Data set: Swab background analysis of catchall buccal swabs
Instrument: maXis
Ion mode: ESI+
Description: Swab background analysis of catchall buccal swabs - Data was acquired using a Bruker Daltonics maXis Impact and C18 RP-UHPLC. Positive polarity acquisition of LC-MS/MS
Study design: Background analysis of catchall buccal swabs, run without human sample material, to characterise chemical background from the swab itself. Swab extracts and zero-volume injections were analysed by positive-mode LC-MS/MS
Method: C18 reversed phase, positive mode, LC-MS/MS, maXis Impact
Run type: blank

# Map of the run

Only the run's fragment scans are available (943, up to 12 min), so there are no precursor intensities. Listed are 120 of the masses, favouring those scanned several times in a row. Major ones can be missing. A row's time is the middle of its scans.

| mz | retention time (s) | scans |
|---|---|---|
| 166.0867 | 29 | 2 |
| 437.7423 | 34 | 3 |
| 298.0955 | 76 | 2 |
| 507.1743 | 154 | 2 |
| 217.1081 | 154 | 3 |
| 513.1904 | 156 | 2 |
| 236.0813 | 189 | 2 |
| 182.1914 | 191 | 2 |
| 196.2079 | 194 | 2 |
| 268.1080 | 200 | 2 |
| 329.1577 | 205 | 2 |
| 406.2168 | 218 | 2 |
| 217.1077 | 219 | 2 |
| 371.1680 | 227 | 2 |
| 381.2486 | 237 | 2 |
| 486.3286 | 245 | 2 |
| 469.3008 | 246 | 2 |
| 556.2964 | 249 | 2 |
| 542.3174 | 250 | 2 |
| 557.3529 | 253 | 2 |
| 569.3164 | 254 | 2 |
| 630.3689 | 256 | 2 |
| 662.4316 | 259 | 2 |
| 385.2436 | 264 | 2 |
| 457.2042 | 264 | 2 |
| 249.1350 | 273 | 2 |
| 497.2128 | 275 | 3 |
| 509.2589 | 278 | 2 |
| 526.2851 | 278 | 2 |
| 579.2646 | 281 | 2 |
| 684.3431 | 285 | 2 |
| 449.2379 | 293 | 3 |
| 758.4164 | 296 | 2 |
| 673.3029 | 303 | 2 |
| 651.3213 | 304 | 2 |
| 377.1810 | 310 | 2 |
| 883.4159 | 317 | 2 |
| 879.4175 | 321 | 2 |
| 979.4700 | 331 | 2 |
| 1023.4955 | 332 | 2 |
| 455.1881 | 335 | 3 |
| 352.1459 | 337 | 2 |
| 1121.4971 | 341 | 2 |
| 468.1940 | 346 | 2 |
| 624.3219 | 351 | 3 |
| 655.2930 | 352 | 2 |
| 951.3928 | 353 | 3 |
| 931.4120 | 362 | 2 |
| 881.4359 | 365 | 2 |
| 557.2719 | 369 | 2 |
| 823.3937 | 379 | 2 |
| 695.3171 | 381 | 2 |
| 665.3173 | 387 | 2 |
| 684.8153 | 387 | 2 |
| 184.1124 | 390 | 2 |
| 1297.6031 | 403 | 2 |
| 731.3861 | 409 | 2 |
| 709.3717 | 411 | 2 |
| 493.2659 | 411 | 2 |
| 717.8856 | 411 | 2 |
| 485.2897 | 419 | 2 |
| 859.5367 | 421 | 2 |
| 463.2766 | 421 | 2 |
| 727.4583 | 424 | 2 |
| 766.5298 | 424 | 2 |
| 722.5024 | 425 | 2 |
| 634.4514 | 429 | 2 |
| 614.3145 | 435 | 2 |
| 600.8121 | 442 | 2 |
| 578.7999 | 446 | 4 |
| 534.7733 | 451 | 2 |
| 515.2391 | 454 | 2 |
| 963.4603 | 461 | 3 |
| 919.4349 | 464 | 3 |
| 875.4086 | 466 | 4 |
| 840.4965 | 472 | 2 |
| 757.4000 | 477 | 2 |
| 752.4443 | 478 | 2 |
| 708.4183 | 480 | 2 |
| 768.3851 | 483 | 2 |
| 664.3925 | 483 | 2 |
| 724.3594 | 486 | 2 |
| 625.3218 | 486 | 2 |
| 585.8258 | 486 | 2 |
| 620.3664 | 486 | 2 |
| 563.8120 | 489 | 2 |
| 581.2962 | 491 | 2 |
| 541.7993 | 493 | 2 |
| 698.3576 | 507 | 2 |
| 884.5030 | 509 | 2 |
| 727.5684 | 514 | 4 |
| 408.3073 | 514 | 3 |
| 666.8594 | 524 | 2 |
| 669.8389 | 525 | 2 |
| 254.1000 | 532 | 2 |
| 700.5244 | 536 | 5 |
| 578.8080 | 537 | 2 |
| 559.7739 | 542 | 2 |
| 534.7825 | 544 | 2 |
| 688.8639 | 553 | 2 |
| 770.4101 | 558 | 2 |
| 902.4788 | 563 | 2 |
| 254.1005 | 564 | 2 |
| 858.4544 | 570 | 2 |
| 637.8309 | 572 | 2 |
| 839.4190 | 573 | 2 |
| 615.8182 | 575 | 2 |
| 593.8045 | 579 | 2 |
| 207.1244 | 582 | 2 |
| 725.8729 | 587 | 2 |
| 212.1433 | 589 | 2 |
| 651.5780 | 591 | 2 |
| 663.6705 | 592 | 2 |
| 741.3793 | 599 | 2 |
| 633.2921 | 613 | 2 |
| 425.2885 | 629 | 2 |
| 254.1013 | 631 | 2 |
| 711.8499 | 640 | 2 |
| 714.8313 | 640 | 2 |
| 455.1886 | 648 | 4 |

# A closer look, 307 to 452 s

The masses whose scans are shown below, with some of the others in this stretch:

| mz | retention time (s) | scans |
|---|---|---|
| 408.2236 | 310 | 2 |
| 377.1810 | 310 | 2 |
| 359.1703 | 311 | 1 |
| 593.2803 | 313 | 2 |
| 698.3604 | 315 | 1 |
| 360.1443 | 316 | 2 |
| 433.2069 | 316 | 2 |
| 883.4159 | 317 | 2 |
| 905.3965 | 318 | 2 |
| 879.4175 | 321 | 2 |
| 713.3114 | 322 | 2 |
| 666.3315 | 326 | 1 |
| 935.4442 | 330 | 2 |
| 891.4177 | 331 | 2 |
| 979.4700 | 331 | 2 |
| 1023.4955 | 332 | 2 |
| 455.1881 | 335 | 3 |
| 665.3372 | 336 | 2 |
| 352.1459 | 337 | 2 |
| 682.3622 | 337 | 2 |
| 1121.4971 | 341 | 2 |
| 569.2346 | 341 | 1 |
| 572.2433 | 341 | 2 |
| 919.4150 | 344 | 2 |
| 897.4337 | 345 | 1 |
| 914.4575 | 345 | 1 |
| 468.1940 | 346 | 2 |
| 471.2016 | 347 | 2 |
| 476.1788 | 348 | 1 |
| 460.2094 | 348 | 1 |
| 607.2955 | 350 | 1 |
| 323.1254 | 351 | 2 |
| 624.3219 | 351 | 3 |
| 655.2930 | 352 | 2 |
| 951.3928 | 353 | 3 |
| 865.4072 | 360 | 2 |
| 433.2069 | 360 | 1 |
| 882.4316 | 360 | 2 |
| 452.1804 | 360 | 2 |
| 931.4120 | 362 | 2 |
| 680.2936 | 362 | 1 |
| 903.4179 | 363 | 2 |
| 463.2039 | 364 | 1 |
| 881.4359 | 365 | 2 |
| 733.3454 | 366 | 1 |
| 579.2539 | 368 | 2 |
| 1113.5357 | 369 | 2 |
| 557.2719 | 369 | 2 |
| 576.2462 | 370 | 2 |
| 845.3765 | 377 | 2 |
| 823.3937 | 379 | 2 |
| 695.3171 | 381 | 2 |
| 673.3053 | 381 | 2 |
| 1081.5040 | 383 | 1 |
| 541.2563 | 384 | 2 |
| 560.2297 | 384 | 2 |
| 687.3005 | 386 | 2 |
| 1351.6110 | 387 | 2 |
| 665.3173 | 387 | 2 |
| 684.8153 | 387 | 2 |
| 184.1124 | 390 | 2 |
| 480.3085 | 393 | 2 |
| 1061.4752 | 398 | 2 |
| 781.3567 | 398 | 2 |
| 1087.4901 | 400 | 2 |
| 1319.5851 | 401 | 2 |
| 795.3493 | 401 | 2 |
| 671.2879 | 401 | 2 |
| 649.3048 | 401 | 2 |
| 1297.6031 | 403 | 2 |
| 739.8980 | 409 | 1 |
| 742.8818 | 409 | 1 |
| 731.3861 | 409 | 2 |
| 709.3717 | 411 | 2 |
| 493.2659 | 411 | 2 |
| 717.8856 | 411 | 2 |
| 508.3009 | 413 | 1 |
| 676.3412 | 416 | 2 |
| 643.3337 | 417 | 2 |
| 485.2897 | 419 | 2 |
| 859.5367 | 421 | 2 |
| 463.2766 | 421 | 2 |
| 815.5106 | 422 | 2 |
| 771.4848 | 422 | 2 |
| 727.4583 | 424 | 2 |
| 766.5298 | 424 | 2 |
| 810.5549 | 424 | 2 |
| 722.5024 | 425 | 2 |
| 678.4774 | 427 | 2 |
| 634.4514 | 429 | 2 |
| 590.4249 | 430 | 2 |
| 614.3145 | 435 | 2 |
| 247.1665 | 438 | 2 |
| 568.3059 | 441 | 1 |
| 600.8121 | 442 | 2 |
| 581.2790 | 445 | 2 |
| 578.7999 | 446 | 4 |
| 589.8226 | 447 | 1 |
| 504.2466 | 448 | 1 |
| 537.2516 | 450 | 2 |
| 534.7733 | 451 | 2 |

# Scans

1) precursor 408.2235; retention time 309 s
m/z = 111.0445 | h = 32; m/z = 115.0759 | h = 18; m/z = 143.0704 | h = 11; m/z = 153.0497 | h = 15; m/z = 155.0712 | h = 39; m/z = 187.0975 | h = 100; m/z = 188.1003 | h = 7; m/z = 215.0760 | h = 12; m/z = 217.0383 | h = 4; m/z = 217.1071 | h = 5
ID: C18H34NO9+; most likely C18H30O9 as [M+NH4]+. No structure assigned. Confidence 0.96. Class: Carboxylic acids and derivatives.
Peak assignments:
- 217.1071 C10H17O5+ (loss of C8H17NO4)
- 215.0760 C6H15O8+ (loss of C12H19NO)
- 187.0975 C9H15O4+
- 155.0712 C8H11O3+
- 143.0704 C7H11O3+
- 115.0759 C6H11O2+
- 111.0445 C6H7O2+
Candidates for C18H30O9 [M+NH4]+, with the chance of each:
- COC(=O)CCCCC(=O)OCCOCCOC(=O)CCCCC(=O)OC (in silico): 16%
- CCCC(C(=O)OC)C(=O)OCCOCCOC(=O)C(CCC)C(=O)OC: 5%
- COC(=O)C(C(=O)OCCOCCOC(=O)C(C(=O)OC)C(C)C)C(C)C: 5%
- not listed: 74%

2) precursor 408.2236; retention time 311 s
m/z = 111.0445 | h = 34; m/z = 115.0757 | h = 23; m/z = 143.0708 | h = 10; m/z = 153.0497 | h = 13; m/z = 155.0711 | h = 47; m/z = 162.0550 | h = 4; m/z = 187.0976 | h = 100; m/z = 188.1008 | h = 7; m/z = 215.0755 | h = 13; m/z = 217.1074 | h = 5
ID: C18H34NO9+; most likely C18H30O9 as [M+NH4]+. No structure assigned. Confidence 0.96. Class: Carboxylic acids and derivatives.
Peak assignments:
- 217.1074 C10H17O5+ (loss of C8H17NO4)
- 215.0755 C6H15O8+ (loss of C12H19NO)
- 187.0976 C9H15O4+
- 162.0550 C9H8NO2+
- 155.0711 C8H11O3+
- 143.0708 C7H11O3+
- 115.0757 C6H11O2+
- 111.0445 C6H7O2+
Candidates for C18H30O9 [M+NH4]+, with the chance of each:
- COC(=O)CCCCC(=O)OCCOCCOC(=O)CCCCC(=O)OC (in silico): 16%
- CCCC(C(=O)OC)C(=O)OCCOCCOC(=O)C(CCC)C(=O)OC: 5%
- COC(=O)C(C(=O)OCCOCCOC(=O)C(C(=O)OC)C(C)C)C(C)C: 5%
- not listed: 74%

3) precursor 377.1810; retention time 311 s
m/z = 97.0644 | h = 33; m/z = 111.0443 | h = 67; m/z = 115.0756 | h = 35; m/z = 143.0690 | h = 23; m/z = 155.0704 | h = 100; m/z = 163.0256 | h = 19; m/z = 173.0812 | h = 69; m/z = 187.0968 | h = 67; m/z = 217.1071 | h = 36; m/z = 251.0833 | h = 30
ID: Formula candidates: C18H25N4O5+ 0.12.

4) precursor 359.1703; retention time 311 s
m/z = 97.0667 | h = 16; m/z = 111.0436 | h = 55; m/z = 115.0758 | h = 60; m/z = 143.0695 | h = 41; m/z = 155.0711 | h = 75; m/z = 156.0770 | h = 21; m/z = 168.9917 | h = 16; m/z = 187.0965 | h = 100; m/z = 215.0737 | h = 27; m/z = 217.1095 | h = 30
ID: By mass alone: 97.0667 C6H9O+.

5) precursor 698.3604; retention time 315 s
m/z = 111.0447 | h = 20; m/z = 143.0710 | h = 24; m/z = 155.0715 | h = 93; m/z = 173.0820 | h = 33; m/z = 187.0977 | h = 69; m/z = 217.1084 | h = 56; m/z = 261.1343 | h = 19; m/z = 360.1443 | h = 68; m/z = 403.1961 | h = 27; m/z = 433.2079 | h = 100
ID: Ion formula C31H56NO16+; adduct and structure open. Confidence 0.97.
Peak assignments:
- 433.2079 C20H33O10+
- 403.1961 C19H31O9+
- 360.1443 C19H22NO6+
- 261.1343 C12H21O6+
- 217.1084 C10H17O5+
- 187.0977 C9H15O4+
- 173.0820 C8H13O4+
- 155.0715 C8H11O3+
- 143.0710 C7H11O3+
- 111.0447 C6H7O2+

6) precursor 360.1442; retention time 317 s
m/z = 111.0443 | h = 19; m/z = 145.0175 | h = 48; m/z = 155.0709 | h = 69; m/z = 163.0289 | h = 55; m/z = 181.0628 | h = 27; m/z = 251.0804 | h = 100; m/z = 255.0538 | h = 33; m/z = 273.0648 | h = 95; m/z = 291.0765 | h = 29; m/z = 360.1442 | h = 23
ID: Unknown.

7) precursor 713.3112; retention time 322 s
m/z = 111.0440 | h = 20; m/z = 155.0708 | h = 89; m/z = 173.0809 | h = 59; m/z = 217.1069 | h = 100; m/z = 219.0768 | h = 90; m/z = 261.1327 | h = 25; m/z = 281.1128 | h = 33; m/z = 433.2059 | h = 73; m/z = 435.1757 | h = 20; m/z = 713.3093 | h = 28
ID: Unknown.

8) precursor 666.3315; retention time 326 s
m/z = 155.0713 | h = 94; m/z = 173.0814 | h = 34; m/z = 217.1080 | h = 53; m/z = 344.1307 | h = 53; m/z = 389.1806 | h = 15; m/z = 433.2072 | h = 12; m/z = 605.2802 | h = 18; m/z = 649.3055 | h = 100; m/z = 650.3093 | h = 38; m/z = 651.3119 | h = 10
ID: Ion formula C30H52NO15+; adduct and structure open. Confidence 0.96. Class: Carboxylic acids and derivatives.
Peak assignments:
- 649.3055 C30H49O15+ (loss of NH3)
- 605.2802 C28H45O14+ (loss of C2H7NO)
- 433.2072 C20H33O10+
- 389.1806 C18H29O9+
- 217.1080 C10H17O5+
- 173.0814 C8H13O4+
- 155.0713 C8H11O3+

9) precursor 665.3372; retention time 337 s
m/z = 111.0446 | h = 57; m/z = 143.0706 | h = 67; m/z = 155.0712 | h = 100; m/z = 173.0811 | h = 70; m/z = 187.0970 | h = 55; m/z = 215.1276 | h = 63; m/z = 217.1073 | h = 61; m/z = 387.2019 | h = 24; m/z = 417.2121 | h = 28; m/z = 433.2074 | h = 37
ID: C31H53O15+; most likely C31H52O15 as [M+H]+. No structure assigned. Confidence 0.85.
Peak assignments:
- 433.2074 C20H33O10+
- 417.2121 C20H33O9+
- 387.2019 C19H31O8+
- 217.1073 C10H17O5+
- 215.1276 C11H19O4+
- 187.0970 C9H15O4+
- 173.0811 C8H13O4+
- 155.0712 C8H11O3+
- 143.0706 C7H11O3+
- 111.0446 C6H7O2+

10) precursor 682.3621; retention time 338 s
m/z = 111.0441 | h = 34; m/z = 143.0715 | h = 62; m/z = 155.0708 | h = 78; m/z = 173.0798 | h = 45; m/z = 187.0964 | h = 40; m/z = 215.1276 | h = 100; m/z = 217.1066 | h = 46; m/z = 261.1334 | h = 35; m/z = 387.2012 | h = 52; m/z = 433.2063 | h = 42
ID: Comes out with scan 9, and together they fit one molecule, C31H52O15, as [M+H]+ there and [M+NH4]+ here. So this ion is probably C31H56NO15+.
Peak assignments:
- 433.2063 C20H33O10+
- 387.2012 C19H31O8+
- 261.1334 C12H21O6+
- 217.1066 C10H17O5+
- 215.1276 C11H19O4+
- 187.0964 C9H15O4+
- 173.0798 C8H13O4+
- 155.0708 C8H11O3+
- 143.0715 C7H11O3+
- 111.0441 C6H7O2+

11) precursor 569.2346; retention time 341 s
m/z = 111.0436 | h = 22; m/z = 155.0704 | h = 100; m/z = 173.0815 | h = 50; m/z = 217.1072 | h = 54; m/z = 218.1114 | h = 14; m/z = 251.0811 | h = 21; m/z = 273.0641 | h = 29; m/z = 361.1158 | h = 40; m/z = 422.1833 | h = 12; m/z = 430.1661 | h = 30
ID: Formula candidates: C29H38NaO10+ 0.13.

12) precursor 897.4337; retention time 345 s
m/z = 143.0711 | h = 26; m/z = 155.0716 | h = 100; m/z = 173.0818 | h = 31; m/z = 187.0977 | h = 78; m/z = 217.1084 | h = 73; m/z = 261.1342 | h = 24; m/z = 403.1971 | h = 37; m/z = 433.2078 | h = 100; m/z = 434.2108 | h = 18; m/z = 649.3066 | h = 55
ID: Best ion formula, uncertain: C41H69O21+. This ion alone may not settle the call. Confidence 0.84.
Peak assignments:
- 649.3066 C30H49O15+
- 433.2078 C20H33O10+
- 403.1971 C19H31O9+
- 261.1342 C12H21O6+
- 217.1084 C10H17O5+
- 187.0977 C9H15O4+
- 173.0818 C8H13O4+
- 155.0716 C8H11O3+
- 143.0711 C7H11O3+

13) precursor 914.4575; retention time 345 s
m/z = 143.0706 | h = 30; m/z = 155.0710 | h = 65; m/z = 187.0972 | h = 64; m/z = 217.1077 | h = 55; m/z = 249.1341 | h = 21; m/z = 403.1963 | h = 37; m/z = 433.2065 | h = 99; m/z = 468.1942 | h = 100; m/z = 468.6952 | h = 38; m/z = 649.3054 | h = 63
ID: Best ion formula, uncertain: C41H72NO21+. Confidence 0.90.
Peak assignments:
- 649.3054 C30H49O15+
- 403.1963 C19H31O9+
- 249.1341 C11H21O6+
- 217.1077 C10H17O5+
- 187.0972 C9H15O4+
- 155.0710 C8H11O3+
- 143.0706 C7H11O3+

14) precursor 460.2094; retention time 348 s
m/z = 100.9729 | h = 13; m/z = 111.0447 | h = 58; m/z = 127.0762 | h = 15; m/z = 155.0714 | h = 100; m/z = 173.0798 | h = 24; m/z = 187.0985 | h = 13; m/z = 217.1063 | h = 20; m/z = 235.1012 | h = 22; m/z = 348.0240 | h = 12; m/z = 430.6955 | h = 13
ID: Formula candidates: C28H30NO5+ 0.22.

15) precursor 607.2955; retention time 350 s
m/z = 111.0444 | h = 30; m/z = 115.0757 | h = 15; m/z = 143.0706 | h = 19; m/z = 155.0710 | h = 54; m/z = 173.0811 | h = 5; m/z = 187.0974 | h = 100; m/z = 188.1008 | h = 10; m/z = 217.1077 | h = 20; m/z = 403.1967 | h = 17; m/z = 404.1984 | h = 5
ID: C28H47O14+; most likely C28H46O14 as [M+H]+. No structure assigned. Confidence 0.93. Class: Carboxylic acids and derivatives.
Peak assignments:
- 403.1967 C19H31O9+
- 217.1077 C10H17O5+
- 187.0974 C9H15O4+
- 173.0811 C8H13O4+
- 155.0710 C8H11O3+
- 143.0706 C7H11O3+
- 115.0757 C6H11O2+
- 111.0444 C6H7O2+
Candidates for C28H46O14 [M+H]+, with the chance of each:
- COC(=O)CCCCC(=O)OCCOCCOC(=O)CCCCC(=O)OCCOCCOC(=O)CCCCC(=O)OC (in silico): 12%
- not listed: 88%

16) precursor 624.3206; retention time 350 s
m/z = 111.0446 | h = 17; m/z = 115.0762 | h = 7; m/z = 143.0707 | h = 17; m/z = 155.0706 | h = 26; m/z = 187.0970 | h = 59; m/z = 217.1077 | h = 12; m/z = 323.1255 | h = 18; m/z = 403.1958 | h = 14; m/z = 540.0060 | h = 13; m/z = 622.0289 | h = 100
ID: Appears at about the same time as scan 15, and the two masses fit one molecule, C28H46O14, as [M+H]+ there and [M+NH4]+ here. The ion is then C28H50NO14+.
Peak assignments:
- 403.1958 C19H31O9+
- 323.1255 C20H19O4+
- 217.1077 C10H17O5+
- 187.0970 C9H15O4+
- 155.0706 C8H11O3+
- 143.0707 C7H11O3+
- 115.0762 C6H11O2+
- 111.0446 C6H7O2+

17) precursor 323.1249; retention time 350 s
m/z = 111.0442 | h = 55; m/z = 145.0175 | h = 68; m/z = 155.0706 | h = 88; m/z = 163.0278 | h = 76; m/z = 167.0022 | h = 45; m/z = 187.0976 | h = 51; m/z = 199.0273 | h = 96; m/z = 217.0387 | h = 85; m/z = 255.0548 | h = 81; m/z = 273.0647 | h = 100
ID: Formula candidates: C12H23N2O6S+ 0.67; C10H24N2NaO6S+ 0.28. Top candidate: [M+H]+ of C12H22N2O6S. If C12H23N2O6S+: assigned ions: 199.0273 C5H11O6S+, 187.0976 C9H15O4+, 167.0022 C4H7O5S+, 155.0706 C8H11O3+, 111.0442 C6H7O2+.

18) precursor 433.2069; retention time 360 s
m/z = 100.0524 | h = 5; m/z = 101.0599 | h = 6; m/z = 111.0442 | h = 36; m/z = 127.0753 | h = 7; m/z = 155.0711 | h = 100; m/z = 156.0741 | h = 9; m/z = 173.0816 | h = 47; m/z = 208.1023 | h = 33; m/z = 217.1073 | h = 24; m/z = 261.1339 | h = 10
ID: Tentatively 1,4,7,14,17,20-hexaoxacyclohexacosane-8,13,21,26-tetrone, O=C1CCCCC(=O)OCCOCCOC(=O)CCCCC(=O)OCCOCCO1 or a related isomer (C20H32O10, [M+H]+). Confidence 0.52. Class: Carboxylic acids and derivatives.
Peak assignments:
- 261.1339 C12H21O6+ (loss of C8H12O4)
- 217.1073 C10H17O5+
- 173.0816 C8H13O4+
- 155.0711 C8H11O3+
- 127.0753 C7H11O2+
- 111.0442 C6H7O2+
- 101.0599 C5H9O2+
Candidates for C20H32O10 [M+H]+, with the chance of each:
- 1,4,7,14,17,20-hexaoxacyclohexacosane-8,13,21,26-tetrone, O=C1CCCCC(=O)OCCOCCOC(=O)CCCCC(=O)OCCOCCO1: 38%
- not listed: 62%

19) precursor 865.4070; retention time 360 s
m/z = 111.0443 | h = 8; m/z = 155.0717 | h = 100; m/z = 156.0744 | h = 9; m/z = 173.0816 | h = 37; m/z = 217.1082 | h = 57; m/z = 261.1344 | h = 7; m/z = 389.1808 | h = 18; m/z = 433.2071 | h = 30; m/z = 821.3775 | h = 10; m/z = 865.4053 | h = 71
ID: Appears at about the same time as scan 18, and the two masses fit one molecule, C20H32O10, as [M+H]+ there and [2M+H]+ here. The ion is then C40H65O20+.
Peak assignments:
- 865.4053 C40H65O20+ (precursor)
- 821.3775 C38H61O19+ (loss of C2H4O)
- 433.2071 C20H33O10+
- 389.1808 C18H29O9+
- 261.1344 C12H21O6+
- 217.1082 C10H17O5+
- 173.0816 C8H13O4+
- 155.0717 C8H11O3+
- 111.0443 C6H7O2+
Candidates for C40H64O20 [M+H]+, with the chance of each:
- O=C1CCCCC(=O)OCCOCCOC(=O)CCCCC(=O)OCCOCCOC(=O)CCCCC(=O)OCCOCCOC(=O)CCCCC(=O)OCCOCCO1 (in silico): 20%
- not listed: 80%

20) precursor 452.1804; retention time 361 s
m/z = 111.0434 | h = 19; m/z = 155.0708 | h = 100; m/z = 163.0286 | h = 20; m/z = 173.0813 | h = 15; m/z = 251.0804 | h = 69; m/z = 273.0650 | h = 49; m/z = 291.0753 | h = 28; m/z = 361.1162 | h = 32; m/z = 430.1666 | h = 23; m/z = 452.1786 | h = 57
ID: Formula candidates: C24H26N3O6+ 0.15. Precursor loses C3H9NO2 to 361.1162.

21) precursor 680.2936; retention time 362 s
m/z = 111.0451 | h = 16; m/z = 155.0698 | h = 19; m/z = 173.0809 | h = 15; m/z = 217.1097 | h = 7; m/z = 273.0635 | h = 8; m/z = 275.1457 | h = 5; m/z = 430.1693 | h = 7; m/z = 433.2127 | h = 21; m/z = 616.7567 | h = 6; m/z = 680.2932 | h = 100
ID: Formula candidates: C33H46NO14+ 0.13.

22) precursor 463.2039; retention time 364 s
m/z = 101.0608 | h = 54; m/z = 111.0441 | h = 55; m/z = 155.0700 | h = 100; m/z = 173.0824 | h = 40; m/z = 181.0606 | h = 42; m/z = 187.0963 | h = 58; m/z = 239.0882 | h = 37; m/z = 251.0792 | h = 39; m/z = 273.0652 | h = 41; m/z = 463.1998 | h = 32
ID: Formula candidates: C18H31N4O10+ 0.09.

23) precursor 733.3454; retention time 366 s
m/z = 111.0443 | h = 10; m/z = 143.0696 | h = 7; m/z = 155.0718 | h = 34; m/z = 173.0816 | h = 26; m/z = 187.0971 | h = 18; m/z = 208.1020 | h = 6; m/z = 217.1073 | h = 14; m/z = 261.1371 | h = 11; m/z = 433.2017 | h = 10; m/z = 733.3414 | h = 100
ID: No annotation.

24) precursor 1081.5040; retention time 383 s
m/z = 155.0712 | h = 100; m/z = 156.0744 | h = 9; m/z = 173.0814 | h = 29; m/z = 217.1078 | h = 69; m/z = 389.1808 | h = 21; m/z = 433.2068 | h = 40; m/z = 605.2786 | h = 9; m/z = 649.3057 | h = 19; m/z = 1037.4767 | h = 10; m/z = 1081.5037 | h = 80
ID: Best ion formula, uncertain: C50H81O25+. Confidence 0.56.
Peak assignments:
- 1081.5037 C50H81O25+ (precursor)
- 1037.4767 C48H77O24+ (loss of C2H4O)
- 649.3057 C30H49O15+
- 605.2786 C28H45O14+
- 433.2068 C20H33O10+
- 389.1808 C18H29O9+
- 217.1078 C10H17O5+
- 173.0814 C8H13O4+
- 155.0712 C8H11O3+

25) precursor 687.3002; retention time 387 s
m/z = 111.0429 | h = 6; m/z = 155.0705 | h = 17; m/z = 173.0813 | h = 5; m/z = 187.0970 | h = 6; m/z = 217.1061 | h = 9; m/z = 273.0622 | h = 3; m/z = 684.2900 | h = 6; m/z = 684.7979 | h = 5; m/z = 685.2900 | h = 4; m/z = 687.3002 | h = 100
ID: No annotation.

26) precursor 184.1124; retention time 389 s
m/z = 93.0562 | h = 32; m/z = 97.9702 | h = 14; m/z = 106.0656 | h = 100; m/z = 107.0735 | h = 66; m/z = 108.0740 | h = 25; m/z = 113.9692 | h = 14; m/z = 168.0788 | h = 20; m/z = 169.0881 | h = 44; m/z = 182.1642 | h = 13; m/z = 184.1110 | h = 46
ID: C13H14N+; most likely C13H13N as [M+H]+. No structure assigned. Confidence 0.97.
Peak assignments:
- 184.1110 C13H14N+ (precursor)
- 106.0656 C7H8N+ (loss of C6H6)
Candidates for C13H13N [M+H]+, with the chance of each:
- 3-Methyl-N-phenylaniline, Cc1cccc(Nc2ccccc2)c1: 22%
- 4-methyl-N-phenylaniline, Cc1ccc(Nc2ccccc2)cc1: 11%
- 3-methyl-5-(1-phenylethenyl)-3H-pyrrole, C=C(C1=CC(C)C=N1)c1ccccc1: 7%
- not listed: 60%

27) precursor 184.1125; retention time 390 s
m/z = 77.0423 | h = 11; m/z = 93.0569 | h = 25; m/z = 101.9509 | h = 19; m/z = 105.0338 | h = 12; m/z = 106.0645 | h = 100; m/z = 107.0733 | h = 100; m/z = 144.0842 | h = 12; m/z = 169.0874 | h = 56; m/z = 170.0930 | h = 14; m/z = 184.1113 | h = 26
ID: C13H14N+; most likely C13H13N as [M+H]+. No structure assigned. Confidence 0.97.
Peak assignments:
- 184.1113 C13H14N+ (precursor)
- 106.0645 C7H8N+ (loss of C6H6)
Candidates for C13H13N [M+H]+, with the chance of each:
- 3-Methyl-N-phenylaniline, Cc1cccc(Nc2ccccc2)c1: 20%
- 4-methyl-N-phenylaniline, Cc1ccc(Nc2ccccc2)cc1: 15%
- 2-methyl-N-phenylaniline, Cc1ccccc1Nc1ccccc1: 15%
- not listed: 50%

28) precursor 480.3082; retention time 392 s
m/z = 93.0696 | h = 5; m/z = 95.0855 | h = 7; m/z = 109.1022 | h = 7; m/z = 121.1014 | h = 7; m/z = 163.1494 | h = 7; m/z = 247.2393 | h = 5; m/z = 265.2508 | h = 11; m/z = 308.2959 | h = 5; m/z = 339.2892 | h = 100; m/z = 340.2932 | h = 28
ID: Level 3: LPE 18:1 | C23H46NO7P | [M+H]+.
Peak assignments:
- 339.2892 C21H39O3+ (loss of C2H8NO4P)
- 308.2959 C20H38NO+ (loss of C3H9O6P)
- 265.2508 C18H33O+
- 163.1494 C12H19+
- 121.1014 C9H13+
- 109.1022 C8H13+
- 95.0855 C7H11+
- 93.0696 C7H9+

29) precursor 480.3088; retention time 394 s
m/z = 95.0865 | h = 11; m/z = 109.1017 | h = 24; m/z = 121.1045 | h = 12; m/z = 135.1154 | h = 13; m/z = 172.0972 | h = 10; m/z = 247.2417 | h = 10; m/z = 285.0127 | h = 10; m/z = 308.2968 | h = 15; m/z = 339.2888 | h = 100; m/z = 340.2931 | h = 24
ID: Ion formula C23H47NO7P+; adduct and structure open. Confidence 0.99. Class: Glycerophospholipids.
Peak assignments:
- 339.2888 C21H39O3+ (loss of C2H8NO4P)
- 308.2968 C20H38NO+ (loss of C3H9O6P)
- 247.2417 C18H31+
- 172.0972 C8H14NO3+
- 135.1154 C10H15+
- 109.1017 C8H13+
- 95.0865 C7H11+

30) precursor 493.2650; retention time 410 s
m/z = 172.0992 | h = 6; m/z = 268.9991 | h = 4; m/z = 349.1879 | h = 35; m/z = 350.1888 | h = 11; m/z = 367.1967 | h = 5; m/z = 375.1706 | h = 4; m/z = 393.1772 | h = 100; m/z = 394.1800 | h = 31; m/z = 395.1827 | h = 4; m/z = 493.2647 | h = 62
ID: Best ion formula, uncertain: C27H38N2NaO5+. This ion alone may not settle the call. Confidence 0.75.
Peak assignments:
- 493.2647 C27H38N2NaO5+ (precursor)
- 393.1772 C21H26N2NaO4+ (loss of C6H12O)
- 367.1967 C20H28N2NaO3+ (loss of C7H10O2)

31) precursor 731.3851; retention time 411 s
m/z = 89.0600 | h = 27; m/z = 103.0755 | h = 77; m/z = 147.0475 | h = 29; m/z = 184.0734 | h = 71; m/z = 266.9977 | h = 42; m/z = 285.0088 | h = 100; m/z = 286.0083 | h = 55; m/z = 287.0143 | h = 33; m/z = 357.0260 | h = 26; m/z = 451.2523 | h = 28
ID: Formula candidates: C33H63O15S+ 0.12. By mass alone: 89.0600 C4H9O2+. Possible markers: 89.0600 (polyethylene glycol unit).

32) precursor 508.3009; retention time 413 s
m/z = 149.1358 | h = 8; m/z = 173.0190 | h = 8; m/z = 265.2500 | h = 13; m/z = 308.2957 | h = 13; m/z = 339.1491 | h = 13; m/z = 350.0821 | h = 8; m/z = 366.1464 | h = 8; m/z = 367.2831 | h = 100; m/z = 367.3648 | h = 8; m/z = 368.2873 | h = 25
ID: C24H47NO8P+; most likely C24H46NO8P as [M+H]+. No structure assigned. Confidence 0.75.
Peak assignments:
- 367.2831 C22H39O4+ (loss of C2H8NO4P)
- 308.2957 C20H38NO+
- 265.2500 C18H33O+

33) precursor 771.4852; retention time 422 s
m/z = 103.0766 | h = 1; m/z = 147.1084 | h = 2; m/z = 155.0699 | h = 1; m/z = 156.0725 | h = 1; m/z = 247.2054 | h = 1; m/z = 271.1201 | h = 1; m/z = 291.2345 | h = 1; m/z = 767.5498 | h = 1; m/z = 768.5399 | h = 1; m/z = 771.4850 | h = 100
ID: Best ion formula, uncertain: C39H72NaO13+. This ion alone may not settle the call.

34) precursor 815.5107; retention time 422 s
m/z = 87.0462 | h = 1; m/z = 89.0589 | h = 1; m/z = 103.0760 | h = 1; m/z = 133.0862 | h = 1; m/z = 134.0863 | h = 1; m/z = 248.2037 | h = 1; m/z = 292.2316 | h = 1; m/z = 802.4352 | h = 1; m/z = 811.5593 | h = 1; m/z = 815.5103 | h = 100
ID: Tentatively CCCCCCCCCc1ccc(OCCOCCOCCOCCOCCOCCOCCOCCOCCOCCOCCOCCOCCO)cc1 (C41H76O14, [M+Na]+). This ion alone may not settle the call. Confidence 0.62.
Peak assignments:
- 815.5103 C41H76NaO14+ (precursor)
- 133.0862 C6H13O3+
- 103.0760 C5H11O2+
- 89.0589 C4H9O2+

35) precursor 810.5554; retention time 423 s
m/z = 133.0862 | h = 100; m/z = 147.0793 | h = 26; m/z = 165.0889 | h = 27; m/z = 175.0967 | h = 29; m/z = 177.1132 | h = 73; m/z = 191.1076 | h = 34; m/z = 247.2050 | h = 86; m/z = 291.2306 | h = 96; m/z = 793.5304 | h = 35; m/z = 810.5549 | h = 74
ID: Elutes with scan 34, and together they fit one molecule, C41H76O14, as [M+Na]+ there and [M+NH4]+ here. So this ion is probably C41H80NO14+.
Peak assignments:
- 810.5549 C41H80NO14+ (precursor)
- 793.5304 C41H77O14+ (loss of NH3)
- 291.2306 C19H31O2+
- 247.2050 C17H27O+
- 191.1076 C12H15O2+
- 177.1132 C8H17O4+
- 175.0967 C8H15O4+
- 147.0793 C10H11O+
- 133.0862 C6H13O3+

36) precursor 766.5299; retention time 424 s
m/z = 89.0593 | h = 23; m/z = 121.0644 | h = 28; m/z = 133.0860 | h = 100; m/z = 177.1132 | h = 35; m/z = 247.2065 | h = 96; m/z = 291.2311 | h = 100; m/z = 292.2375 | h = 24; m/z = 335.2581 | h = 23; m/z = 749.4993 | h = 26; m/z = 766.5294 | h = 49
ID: Best ion formula, uncertain: C39H76NO13+. Confidence 0.59.
Peak assignments:
- 766.5294 C39H76NO13+ (precursor)
- 749.4993 C39H73O13+ (loss of NH3)
- 335.2581 C21H35O3+
- 291.2311 C19H31O2+
- 247.2065 C17H27O+
- 177.1132 C8H17O4+
- 133.0860 C6H13O3+
- 121.0644 C8H9O+
- 89.0593 C4H9O2+
Candidates for C39H72O13 [M+NH4]+, with the chance of each:
- CCCCCCCCCc1ccc(OCCOCCOCCOCCOCCOCCOCCOCCOCCOCCOCCOCCO)cc1: 48%
- not listed: 52%

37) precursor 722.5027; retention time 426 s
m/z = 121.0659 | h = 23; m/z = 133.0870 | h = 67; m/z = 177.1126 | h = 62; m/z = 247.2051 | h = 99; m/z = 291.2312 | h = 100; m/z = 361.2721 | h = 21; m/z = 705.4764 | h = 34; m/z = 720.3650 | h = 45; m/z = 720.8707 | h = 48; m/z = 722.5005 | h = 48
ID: Tentatively CCCCCCCCCc1ccc(OCCOCCOCCOCCOCCOCCOCCOCCOCCOCCOCCO)cc1 or a related isomer (C37H68O12, [M+NH4]+). Confidence 0.52.
Peak assignments:
- 722.5005 C37H72NO12+ (precursor)
- 705.4764 C37H69O12+ (loss of NH3)
- 361.2721 C23H37O3+
- 291.2312 C19H31O2+
- 247.2051 C17H27O+
- 177.1126 C8H17O4+
- 133.0870 C6H13O3+
- 121.0659 C8H9O+
Candidates for C37H68O12 [M+NH4]+, with the chance of each:
- CCCCCCCCCc1ccc(OCCOCCOCCOCCOCCOCCOCCOCCOCCOCCOCCO)cc1: 27%
- CCCCCCC(C)(C)c1ccc(OCCOCCOCCOCCOCCOCCOCCOCCOCCOCCOCCO)cc1: 14%
- CCC(C)CCC(CC)c1ccc(OCCOCCOCCOCCOCCOCCOCCOCCOCCOCCOCCO)cc1: 3%
- not listed: 56%

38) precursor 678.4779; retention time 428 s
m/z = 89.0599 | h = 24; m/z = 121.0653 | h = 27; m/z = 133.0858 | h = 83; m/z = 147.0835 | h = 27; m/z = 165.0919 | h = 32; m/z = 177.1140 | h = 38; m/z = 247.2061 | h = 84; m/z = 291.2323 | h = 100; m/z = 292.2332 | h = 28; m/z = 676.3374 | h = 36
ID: C35H68NO11+; most likely C35H64O11 as [M+NH4]+. No structure assigned. Confidence 0.75.
Peak assignments:
- 291.2323 C19H31O2+
- 247.2061 C17H27O+
- 177.1140 C8H17O4+
- 165.0919 C10H13O2+
- 133.0858 C6H13O3+
- 121.0653 C8H9O+
- 89.0599 C4H9O2+
Candidates for C35H64O11 [M+NH4]+, with the chance of each:
- CCCCCCCCCc1ccc(OCCOCCOCCOCCOCCOCCOCCOCCOCCOCCO)cc1: 27%
- CCCCCCC(C)(C)c1ccc(OCCOCCOCCOCCOCCOCCOCCOCCOCCOCCO)cc1: 16%
- CC(C)CC(C)CC(C)c1ccc(OCCOCCOCCOCCOCCOCCOCCOCCOCCOCCO)cc1: 4%
- not listed: 53%

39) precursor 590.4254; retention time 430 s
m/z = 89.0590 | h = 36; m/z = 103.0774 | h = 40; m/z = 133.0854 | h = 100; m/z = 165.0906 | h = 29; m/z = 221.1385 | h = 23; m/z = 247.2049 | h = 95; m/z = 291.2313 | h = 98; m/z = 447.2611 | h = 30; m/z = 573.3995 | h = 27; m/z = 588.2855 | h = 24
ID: Tentatively CCCCCCCCCc1ccc(OCCOCCOCCOCCOCCOCCOCCOCCO)cc1 or a related isomer (C31H56O9, [M+NH4]+). Confidence 0.52. Class: Benzene and substituted derivatives.
Peak assignments:
- 573.3995 C31H57O9+ (loss of NH3)
- 447.2611 C22H39O9+ (loss of C9H21N)
- 291.2313 C19H31O2+
- 247.2049 C17H27O+
- 165.0906 C10H13O2+
- 103.0774 C5H11O2+
Candidates for C31H56O9 [M+NH4]+, with the chance of each:
- CCCCCCC(C)(C)c1ccc(OCCOCCOCCOCCOCCOCCOCCOCCO)cc1: 19%
- CCCCCCCCCc1ccc(OCCOCCOCCOCCOCCOCCOCCOCCO)cc1: 19%
- not listed: 62%

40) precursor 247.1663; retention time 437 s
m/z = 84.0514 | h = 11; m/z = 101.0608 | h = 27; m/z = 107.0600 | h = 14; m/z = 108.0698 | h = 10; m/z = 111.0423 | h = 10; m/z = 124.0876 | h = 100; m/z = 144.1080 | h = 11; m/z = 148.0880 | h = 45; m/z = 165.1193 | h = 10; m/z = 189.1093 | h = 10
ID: Best ion formula, uncertain: C12H19N6+. Confidence 0.62.
Peak assignments:
- 148.0880 C8H10N3+ (loss of C4H9N3)
- 124.0876 C6H10N3+ (loss of C6H9N3)
- 107.0600 C6H7N2+ (loss of C6H12N4)

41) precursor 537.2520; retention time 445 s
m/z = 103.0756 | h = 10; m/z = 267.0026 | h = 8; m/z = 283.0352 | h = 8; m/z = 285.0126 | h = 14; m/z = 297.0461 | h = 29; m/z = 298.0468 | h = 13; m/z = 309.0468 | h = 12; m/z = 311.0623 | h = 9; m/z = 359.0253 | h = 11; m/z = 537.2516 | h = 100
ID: Unknown.

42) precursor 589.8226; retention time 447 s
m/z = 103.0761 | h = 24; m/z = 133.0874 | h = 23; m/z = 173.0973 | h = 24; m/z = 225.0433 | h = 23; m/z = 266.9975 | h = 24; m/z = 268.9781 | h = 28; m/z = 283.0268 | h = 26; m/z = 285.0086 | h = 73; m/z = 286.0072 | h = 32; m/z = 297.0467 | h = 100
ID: No annotation.

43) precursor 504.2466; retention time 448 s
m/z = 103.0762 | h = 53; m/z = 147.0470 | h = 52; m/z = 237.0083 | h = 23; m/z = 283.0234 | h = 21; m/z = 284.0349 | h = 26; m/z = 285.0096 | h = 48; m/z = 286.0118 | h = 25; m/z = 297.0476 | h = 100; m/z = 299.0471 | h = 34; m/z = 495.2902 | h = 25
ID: Not annotated.

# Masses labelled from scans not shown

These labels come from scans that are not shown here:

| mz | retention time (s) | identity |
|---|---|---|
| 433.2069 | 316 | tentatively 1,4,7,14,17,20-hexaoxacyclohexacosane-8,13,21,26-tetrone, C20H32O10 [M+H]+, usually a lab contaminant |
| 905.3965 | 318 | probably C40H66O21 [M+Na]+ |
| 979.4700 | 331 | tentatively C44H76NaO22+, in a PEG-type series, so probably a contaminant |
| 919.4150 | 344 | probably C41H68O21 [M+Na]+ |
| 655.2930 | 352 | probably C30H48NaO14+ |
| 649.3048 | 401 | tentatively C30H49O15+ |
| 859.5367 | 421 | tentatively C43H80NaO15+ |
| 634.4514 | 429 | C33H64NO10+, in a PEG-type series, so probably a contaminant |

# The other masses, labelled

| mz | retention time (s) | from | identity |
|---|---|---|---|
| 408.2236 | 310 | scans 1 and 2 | probably C18H30O9 [M+NH4]+ |
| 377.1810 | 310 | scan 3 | unknown |
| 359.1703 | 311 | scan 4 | unknown |
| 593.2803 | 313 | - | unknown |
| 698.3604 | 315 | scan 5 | C31H56NO16+ |
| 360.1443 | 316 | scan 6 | unknown |
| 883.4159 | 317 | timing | probably [M+H]+ of the molecule that gives 905.3965 (C40H66O21) |
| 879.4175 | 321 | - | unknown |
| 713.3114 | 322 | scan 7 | unknown |
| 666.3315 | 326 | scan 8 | C30H52NO15+ |
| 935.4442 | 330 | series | probably a PEG-type polymer or detergent, one of a series with steps of C2H4O |
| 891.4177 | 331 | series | probably a PEG-type polymer or detergent, one of a series with steps of C2H4O |
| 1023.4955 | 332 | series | probably a PEG-type polymer or detergent, one of a series with steps of C2H4O |
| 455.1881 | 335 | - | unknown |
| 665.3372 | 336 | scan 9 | probably C31H52O15 [M+H]+ |
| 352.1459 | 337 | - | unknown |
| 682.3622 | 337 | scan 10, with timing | probably [M+NH4]+ of the molecule that gives 665.3372 (C31H52O15) |
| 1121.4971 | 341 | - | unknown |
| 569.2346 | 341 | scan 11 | unknown |
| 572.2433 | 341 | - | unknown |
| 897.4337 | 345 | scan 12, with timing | probably [M+H]+ of the molecule that gives 919.4150 (C41H68O21) |
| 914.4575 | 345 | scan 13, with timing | probably [M+NH4]+ of the molecule that gives 919.4150 (C41H68O21) |
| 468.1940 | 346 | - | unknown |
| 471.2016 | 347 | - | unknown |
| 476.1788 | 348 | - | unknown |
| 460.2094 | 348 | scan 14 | unknown |
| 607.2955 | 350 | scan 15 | probably C28H46O14 [M+H]+ |
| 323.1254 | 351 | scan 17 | unknown |
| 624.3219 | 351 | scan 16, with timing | probably [M+NH4]+ of the molecule that gives 607.2955 (C28H46O14) |
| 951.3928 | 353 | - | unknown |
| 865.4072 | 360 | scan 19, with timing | probably [2M+H]+ of the molecule that gives 433.2069 (C20H32O10), usually a lab contaminant |
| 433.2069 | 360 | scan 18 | tentatively 1,4,7,14,17,20-hexaoxacyclohexacosane-8,13,21,26-tetrone or an isomer, C20H32O10 [M+H]+, usually a lab contaminant |
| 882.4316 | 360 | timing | probably [2M+NH4]+ of the molecule that gives 433.2069 (C20H32O10), usually a lab contaminant |
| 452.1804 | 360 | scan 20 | unknown |
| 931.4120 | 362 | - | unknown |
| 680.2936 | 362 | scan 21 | unknown |
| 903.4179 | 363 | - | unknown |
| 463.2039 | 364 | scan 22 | unknown |
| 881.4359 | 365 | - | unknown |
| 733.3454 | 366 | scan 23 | unknown |
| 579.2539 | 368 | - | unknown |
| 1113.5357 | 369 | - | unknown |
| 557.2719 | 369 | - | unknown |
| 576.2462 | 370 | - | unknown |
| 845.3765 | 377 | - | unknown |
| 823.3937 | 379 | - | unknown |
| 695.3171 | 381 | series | probably a PEG-type polymer or detergent, one of a series with steps of C2H4O |
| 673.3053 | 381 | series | probably a PEG-type polymer or detergent, one of a series with steps of C2H4O |
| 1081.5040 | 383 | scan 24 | tentatively C50H81O25+ |
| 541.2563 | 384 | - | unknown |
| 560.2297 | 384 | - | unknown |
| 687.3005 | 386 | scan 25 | unknown |
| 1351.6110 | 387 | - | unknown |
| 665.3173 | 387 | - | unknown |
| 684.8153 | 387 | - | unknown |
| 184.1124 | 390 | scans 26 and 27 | probably C13H13N [M+H]+ |
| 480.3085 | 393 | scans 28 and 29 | LPE 18:1, C23H46NO7P [M+H]+ |
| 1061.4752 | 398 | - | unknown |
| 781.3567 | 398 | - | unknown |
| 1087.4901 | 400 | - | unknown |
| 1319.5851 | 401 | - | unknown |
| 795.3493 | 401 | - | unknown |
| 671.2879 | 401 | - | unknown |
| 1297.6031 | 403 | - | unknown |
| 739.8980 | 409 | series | probably a PEG-type polymer or detergent, one of a series with steps of C2H4O |
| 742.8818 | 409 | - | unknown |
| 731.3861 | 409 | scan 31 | unknown |
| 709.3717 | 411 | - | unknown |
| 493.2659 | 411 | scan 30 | tentatively C27H38N2NaO5+ |
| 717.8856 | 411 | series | probably a PEG-type polymer or detergent, one of a series with steps of C2H4O |
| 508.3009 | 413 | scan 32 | probably C24H46NO8P [M+H]+ |
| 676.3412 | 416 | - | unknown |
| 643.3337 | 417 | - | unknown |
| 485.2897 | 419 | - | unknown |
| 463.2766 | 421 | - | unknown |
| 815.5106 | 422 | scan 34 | tentatively CCCCCCCCCc1ccc(OCCOCCOCCOCCOCCOCCOCCOCCOCCOCCOCCOCCOCCO)cc1, C41H76O14 [M+Na]+, usually a lab contaminant |
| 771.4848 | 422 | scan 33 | tentatively C39H72NaO13+ |
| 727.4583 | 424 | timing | probably [M+Na]+ of the molecule that gives 722.5024 (C37H68O12), usually a lab contaminant |
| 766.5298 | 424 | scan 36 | tentatively C39H76NO13+, in a PEG-type series, so probably a contaminant |
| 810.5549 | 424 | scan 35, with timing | probably [M+NH4]+ of the molecule that gives 815.5106 (C41H76O14), usually a lab contaminant |
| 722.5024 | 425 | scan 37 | tentatively CCCCCCCCCc1ccc(OCCOCCOCCOCCOCCOCCOCCOCCOCCOCCOCCO)cc1 or an isomer, C37H68O12 [M+NH4]+, usually a lab contaminant |
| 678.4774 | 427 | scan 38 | probably C35H64O11 [M+NH4]+, in a PEG-type series, so probably a contaminant |
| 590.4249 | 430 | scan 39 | tentatively CCCCCCCCCc1ccc(OCCOCCOCCOCCOCCOCCOCCOCCO)cc1 or an isomer, C31H56O9 [M+NH4]+, usually a lab contaminant |
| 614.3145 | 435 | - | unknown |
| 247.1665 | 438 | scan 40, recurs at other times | tentatively C12H19N6+ (perhaps background, or a peak's tail) |
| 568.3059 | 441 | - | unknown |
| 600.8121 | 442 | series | probably a PEG-type polymer or detergent, one of a series with steps of C2H4O |
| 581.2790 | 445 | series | probably a PEG-type polymer or detergent, one of a series with steps of C2H4O |
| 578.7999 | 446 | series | probably a PEG-type polymer or detergent, one of a series with steps of C2H4O |
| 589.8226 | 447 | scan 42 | unknown |
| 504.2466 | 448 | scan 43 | unknown |
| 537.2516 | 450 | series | probably a PEG-type polymer or detergent, one of a series with steps of C2H4O |
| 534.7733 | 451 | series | probably a PEG-type polymer or detergent, one of a series with steps of C2H4O |

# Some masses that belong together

- At 318 s, 2 masses probably come from one molecule, C40H66O21: 905.3965 [M+Na]+ and 883.4159 [M+H]+.
- At 336 s, 2 masses probably come from one molecule, C31H52O15: 665.3372 [M+H]+ and 682.3622 [M+NH4]+.
- At 344 s, 3 masses probably come from one molecule, C41H68O21: 919.4150 [M+Na]+, 897.4337 [M+H]+ and 914.4575 [M+NH4]+.
- At 350 s, 2 masses probably come from one molecule, C28H46O14: 607.2955 [M+H]+ and 624.3219 [M+NH4]+.
- At 360 s, 3 masses probably come from one molecule, tentatively 1,4,7,14,17,20-hexaoxacyclohexacosane-8,13,21,26-tetrone or an isomer (C20H32O10), usually a lab contaminant: 433.2069 [M+H]+, 865.4072 [2M+H]+ and 882.4316 [2M+NH4]+.
- At 422 s, 2 masses probably come from one molecule, tentatively CCCCCCCCCc1ccc(OCCOCCOCCOCCOCCOCCOCCOCCOCCOCCOCCOCCOCCO)cc1 (C41H76O14), usually a lab contaminant: 815.5106 [M+Na]+ and 810.5549 [M+NH4]+.
- At 425 s, 2 masses probably come from one molecule, tentatively CCCCCCCCCc1ccc(OCCOCCOCCOCCOCCOCCOCCOCCOCCOCCOCCO)cc1 or an isomer (C37H68O12), usually a lab contaminant: 722.5024 [M+NH4]+ and 727.4583 [M+Na]+.